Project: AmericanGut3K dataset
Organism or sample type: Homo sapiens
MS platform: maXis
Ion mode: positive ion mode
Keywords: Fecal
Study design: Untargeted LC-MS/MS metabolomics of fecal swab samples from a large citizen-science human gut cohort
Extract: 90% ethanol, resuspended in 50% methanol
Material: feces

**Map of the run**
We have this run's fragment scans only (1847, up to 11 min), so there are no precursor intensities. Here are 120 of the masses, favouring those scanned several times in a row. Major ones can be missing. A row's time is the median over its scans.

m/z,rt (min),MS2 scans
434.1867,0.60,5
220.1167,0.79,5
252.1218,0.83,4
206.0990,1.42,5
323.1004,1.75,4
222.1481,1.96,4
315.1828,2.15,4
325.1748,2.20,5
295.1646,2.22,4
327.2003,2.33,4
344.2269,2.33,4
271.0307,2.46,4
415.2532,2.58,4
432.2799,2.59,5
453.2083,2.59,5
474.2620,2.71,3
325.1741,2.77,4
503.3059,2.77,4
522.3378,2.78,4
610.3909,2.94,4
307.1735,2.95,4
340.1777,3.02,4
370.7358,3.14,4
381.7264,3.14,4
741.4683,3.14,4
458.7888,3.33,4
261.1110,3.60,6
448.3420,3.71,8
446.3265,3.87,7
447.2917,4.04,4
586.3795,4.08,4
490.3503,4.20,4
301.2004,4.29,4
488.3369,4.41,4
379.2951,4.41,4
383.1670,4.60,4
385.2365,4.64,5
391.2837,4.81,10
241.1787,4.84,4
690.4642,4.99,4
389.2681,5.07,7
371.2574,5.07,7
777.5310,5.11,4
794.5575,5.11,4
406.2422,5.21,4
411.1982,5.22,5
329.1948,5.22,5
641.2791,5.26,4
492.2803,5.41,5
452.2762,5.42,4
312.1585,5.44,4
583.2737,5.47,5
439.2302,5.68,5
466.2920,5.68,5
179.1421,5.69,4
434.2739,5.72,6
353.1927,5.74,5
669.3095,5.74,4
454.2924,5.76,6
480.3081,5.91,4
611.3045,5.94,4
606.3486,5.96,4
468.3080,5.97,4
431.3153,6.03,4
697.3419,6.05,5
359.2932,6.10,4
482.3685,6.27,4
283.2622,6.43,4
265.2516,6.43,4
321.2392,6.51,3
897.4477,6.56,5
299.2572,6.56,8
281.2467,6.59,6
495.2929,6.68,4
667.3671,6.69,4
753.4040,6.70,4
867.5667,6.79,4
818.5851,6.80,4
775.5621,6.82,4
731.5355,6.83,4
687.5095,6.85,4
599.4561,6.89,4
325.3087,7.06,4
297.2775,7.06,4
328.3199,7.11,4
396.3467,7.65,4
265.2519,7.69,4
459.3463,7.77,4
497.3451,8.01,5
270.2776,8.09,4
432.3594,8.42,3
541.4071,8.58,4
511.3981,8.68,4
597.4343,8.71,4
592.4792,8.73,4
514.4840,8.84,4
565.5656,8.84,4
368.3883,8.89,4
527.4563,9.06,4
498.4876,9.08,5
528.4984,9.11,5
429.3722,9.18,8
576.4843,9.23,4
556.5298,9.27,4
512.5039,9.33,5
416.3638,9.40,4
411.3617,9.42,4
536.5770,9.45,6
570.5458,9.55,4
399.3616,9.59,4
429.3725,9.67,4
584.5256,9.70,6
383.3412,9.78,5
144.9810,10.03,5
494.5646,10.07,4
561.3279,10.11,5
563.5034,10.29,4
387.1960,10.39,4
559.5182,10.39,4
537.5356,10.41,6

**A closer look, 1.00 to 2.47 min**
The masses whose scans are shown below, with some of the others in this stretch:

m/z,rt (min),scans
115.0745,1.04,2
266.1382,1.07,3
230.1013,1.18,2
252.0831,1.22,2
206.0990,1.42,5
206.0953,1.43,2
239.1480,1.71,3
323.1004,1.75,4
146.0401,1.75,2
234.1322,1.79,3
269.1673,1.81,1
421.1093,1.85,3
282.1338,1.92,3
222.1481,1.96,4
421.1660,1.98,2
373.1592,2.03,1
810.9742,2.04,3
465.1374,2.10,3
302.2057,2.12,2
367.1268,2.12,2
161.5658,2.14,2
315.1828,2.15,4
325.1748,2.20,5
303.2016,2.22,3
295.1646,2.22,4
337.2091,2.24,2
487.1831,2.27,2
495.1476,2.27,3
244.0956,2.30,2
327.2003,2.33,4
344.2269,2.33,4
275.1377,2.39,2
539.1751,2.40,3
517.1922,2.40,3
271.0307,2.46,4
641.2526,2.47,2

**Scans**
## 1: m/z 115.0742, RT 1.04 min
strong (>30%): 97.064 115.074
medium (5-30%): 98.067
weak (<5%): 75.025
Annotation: C6H11O2+; most likely C6H10O2 as [M+H]+. No structure assigned. Confidence 0.91.
Annotated peaks: 115.074 = C6H11O2+ precursor | 97.064 = C6H9O+ (loss of H2O)
Candidates for C6H10O2 [M+H]+, with the chance of each: Hexane-2,5-dione, CC(=O)CCC(C)=O 0.18 | 5-Hexanolide, CC1CCCC(=O)O1 0.04 | Gamma-Caprolactone, CCC1CCC(=O)O1 0.03 | not listed 0.75

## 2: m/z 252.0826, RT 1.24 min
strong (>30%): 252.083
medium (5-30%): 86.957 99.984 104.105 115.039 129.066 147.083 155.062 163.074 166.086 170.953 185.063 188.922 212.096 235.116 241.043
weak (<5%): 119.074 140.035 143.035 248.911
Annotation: The ion is C10H15NNaO5+. Another ion of the same compound would help confirm this.

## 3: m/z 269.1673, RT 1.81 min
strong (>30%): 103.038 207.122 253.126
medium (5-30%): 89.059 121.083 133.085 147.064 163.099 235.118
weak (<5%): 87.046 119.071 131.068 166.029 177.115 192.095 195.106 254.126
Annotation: No annotation.

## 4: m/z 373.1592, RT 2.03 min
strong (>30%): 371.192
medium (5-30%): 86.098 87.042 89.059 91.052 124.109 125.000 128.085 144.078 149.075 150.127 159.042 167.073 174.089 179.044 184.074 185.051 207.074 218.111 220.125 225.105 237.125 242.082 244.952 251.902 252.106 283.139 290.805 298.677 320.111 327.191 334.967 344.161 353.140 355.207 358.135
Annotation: Tentative composition C14H26N2NaO8+. Another ion of the same compound would help confirm this.

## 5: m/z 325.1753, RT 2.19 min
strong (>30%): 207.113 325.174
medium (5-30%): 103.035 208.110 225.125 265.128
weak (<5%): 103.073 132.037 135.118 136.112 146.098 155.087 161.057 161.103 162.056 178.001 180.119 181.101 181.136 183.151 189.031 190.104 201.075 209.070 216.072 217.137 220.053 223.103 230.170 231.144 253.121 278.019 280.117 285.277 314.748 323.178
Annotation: C16H25N2O5+; most likely C16H24N2O5 as [M+H]+. No structure assigned. A better scan would help confirm this. Confidence 0.77.
Annotated peaks: 325.174 = C16H25N2O5+ precursor | 280.117 = C14H18NO5+ (loss of C2H7N) | 209.070 = C13H9N2O+ | 208.110 = C15H14N+ | 207.113 = C11H15N2O2+ | 201.075 = C9H13O5+ | 181.101 = C14H13+ | 136.112 = C9H14N+

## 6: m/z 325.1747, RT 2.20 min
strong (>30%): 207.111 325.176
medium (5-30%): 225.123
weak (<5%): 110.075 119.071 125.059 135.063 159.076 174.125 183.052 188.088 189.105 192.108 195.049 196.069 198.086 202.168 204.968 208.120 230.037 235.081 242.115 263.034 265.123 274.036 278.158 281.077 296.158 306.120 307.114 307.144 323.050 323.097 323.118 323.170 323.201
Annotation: C16H25N2O5+; most likely C16H24N2O5 as [M+H]+. No structure assigned. A better scan would help confirm this. Confidence 0.76.
Annotated peaks: 242.115 = C15H16NO2+ | 225.123 = C11H17N2O3+ | 207.111 = C11H15N2O2+ | 174.125 = C12H16N+ | 159.076 = C6H11N2O3+ | 125.059 = C7H9O2+ | 119.071 = C5H11O3+

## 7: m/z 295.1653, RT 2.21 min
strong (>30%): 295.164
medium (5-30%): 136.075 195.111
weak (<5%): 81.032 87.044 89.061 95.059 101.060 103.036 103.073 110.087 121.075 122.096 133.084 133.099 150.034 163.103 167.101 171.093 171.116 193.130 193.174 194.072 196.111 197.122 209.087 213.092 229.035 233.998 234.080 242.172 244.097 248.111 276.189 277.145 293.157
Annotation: C15H23N2O4+; most likely C15H22N2O4 as [M+H]+. No structure assigned. A better scan would help confirm this. Confidence 0.77.
Annotated peaks: 295.164 = C15H23N2O4+ precursor | 196.111 = C14H14N+ | 195.111 = C10H15N2O2+ | 171.116 = C13H15+ | 167.101 = C5H15N2O4+ | 136.075 = C8H10NO+ | 133.099 = C10H13+ | 122.096 = C8H12N+ | 121.075 = C7H9N2+ | 101.060 = C5H9O2+ | 95.059 = C5H7N2+ | 87.044 = C4H7O2+ | 81.032 = C5H5O+

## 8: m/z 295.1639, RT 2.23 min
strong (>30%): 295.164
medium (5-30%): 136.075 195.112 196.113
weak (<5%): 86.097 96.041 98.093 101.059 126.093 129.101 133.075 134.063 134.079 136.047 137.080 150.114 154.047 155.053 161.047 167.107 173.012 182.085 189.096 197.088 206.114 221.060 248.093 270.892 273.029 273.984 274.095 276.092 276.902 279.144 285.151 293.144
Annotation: C15H23N2O4+; most likely C15H22N2O4 as [M+H]+. No structure assigned. A better scan would help confirm this. Confidence 0.76.
Annotated peaks: 295.164 = C15H23N2O4+ precursor | 195.112 = C10H15N2O2+ | 167.107 = C10H15O2+ | 136.075 = C8H10NO+ | 134.079 = C5H12NO3+ | 133.075 = C8H9N2+ | 129.101 = C6H13N2O+ | 101.059 = C5H9O2+

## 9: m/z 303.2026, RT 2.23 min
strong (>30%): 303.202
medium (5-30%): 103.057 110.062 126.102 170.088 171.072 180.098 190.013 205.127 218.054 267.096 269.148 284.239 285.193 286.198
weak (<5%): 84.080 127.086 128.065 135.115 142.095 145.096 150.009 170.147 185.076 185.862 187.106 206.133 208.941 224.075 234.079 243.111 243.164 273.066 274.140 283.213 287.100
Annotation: Fragments with one fitting formula: 145.096 C6H13N2O2+, 127.086 C6H11N2O+, 84.080 C5H10N+.

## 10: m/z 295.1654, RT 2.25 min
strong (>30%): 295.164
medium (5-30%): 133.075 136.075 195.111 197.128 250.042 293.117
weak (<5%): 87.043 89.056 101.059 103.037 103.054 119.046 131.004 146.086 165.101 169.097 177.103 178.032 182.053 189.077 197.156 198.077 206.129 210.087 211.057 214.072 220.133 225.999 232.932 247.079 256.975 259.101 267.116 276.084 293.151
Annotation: Likely H-Leu-Tyr-OH, CC(C)CC(N)C(=O)NC(Cc1ccc(O)cc1)C(=O)O or a close isomer (C15H22N2O4, [M+H]+). A better scan would help confirm this. Confidence 0.75.
Annotated peaks: 295.164 = C15H23N2O4+ precursor | 220.133 = C13H18NO2+ (loss of C2H5NO2) | 197.128 = C10H17N2O2+ (loss of C5H6O2) | 195.111 = C10H15N2O2+ | 169.097 = C8H13N2O2+ | 165.101 = C9H13N2O+ | 136.075 = C8H10NO+ | 133.075 = C8H9N2+ | 103.054 = C8H7+ | 101.059 = C5H9O2+ | 87.043 = C4H7O2+
Candidates for C15H22N2O4 [M+H]+, with the chance of each: H-Leu-Tyr-OH, CC(C)CC(N)C(=O)NC(Cc1ccc(O)cc1)C(=O)O 0.39 | Ile-Tyr, CCC(C)C(N)C(=O)NC(Cc1ccc(O)cc1)C(=O)O 0.09 | not listed 0.52

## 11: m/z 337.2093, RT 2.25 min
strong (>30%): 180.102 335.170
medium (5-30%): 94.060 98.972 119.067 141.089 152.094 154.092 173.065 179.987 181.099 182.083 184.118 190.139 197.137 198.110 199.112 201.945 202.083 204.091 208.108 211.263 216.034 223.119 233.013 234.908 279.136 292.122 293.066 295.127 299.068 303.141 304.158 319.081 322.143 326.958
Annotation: The ion is C16H30N2NaO4+. A better scan would help confirm this.

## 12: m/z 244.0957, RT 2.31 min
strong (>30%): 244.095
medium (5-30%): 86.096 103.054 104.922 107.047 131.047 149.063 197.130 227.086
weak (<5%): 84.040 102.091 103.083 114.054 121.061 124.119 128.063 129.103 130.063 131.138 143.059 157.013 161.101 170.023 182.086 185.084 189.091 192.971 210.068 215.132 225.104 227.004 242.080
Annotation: Tentative composition C14H14NO3+.

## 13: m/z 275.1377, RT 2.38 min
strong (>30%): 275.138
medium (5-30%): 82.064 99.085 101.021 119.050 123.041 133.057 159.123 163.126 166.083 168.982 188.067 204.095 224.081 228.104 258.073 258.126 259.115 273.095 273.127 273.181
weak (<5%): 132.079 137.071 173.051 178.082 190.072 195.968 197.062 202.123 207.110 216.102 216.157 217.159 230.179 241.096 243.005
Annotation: Tentative composition C15H19N2O3+. A better scan would help confirm this.

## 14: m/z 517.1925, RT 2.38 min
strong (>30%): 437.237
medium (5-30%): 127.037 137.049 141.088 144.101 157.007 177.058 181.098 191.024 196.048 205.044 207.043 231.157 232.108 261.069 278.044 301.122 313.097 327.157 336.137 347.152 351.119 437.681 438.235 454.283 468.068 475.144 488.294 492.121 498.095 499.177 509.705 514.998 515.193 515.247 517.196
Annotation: Tentative composition C18H38NaO13S+. Another ion of the same compound would help confirm this.

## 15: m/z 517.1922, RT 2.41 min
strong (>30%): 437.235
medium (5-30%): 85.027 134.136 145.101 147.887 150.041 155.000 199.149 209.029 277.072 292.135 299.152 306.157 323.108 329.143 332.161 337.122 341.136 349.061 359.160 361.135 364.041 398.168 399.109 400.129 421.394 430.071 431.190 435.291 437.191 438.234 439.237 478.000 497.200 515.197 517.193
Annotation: Tentative composition C18H38NaO13S+. Another ion of the same compound would help confirm this. Confidence 0.69.
Annotated peaks: 517.193 = C18H38NaO13S+ precursor | 437.235 = C18H38NaO10+ (loss of SO3) | 431.190 = C17H35O10S+ (loss of CH3NaO3) | 399.109 = C12H24NaO13+ | 329.143 = C12H25O10+ | 299.152 = C12H27O6S+ | 277.072 = C11H17O6S+ | 209.029 = C6H9O8+ | 199.149 = C12H23S+ | 155.000 = C3H7O5S+ | 145.101 = C11H13+ | 85.027 = C4H5O2+

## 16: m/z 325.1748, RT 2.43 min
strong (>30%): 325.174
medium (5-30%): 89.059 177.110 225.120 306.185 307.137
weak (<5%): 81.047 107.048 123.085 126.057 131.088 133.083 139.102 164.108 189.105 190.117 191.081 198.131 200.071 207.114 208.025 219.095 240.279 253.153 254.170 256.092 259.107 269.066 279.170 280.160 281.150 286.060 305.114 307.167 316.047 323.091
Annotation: Tentative formulas, best first: C16H25N2O5+ 0.62. If right, neutral C16H24N2O5, [M+H]+. If C16H25N2O5+: assigned product ions: 279.170 C15H23N2O3+, 259.107 C14H15N2O3+, 253.153 C13H21N2O3+, 225.120 C11H17N2O3+, 219.095 C8H15N2O5+, 191.081 C10H11N2O2+, 177.110 C8H17O4+, 107.048 C7H7O+, 89.059 C4H9O2+.

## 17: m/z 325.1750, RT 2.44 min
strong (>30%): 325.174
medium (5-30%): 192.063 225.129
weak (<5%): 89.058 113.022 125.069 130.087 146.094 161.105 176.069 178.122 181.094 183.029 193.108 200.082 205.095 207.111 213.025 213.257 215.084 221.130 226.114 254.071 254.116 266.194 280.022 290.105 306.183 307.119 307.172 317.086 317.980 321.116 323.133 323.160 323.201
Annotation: Tentative composition C14H26N2NaO5+. Another ion of the same compound would help confirm this.

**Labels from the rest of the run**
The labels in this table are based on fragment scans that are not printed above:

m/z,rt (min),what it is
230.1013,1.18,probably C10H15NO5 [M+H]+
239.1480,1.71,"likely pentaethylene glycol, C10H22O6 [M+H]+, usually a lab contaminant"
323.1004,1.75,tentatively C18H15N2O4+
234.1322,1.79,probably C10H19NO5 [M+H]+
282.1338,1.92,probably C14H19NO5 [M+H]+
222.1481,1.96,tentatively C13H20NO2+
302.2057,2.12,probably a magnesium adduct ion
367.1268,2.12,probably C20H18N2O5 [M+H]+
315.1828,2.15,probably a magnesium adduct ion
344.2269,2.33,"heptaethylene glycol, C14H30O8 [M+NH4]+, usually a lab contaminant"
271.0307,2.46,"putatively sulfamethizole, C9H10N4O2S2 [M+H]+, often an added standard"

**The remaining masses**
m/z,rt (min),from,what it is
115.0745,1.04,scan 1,probably C6H10O2 [M+H]+
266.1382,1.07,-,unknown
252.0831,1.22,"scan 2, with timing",probably [M+Na]+ of the molecule that gives 230.1013 (C10H15NO5)
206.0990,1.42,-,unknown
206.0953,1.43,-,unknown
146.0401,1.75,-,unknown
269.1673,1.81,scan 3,unknown
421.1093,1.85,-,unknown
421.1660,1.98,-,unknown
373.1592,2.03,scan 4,tentatively C14H26N2NaO8+
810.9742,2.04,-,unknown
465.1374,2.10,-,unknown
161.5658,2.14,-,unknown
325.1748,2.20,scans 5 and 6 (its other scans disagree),probably C16H24N2O5 [M+H]+
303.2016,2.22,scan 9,unknown
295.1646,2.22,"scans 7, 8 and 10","likely H-Leu-Tyr-OH or an isomer, C15H22N2O4 [M+H]+"
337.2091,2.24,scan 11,probably C16H30N2NaO4+
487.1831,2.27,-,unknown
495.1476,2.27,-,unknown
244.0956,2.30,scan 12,tentatively C14H14NO3+
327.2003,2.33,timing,"probably [M+H]+ of the molecule that gives 344.2269 (heptaethylene glycol), usually a lab contaminant"
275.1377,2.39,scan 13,tentatively C15H19N2O3+
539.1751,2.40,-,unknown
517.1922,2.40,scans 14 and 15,tentatively C18H38NaO13S+
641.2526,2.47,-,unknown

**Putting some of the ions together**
- At 1.18 min, 2 masses probably come from one molecule, C10H15NO5: 230.1013 [M+H]+ and 252.0831 [M+Na]+.
- At 2.33 min, 2 masses probably come from one molecule, heptaethylene glycol (C14H30O8), usually a lab contaminant: 344.2269 [M+NH4]+ and 327.2003 [M+H]+.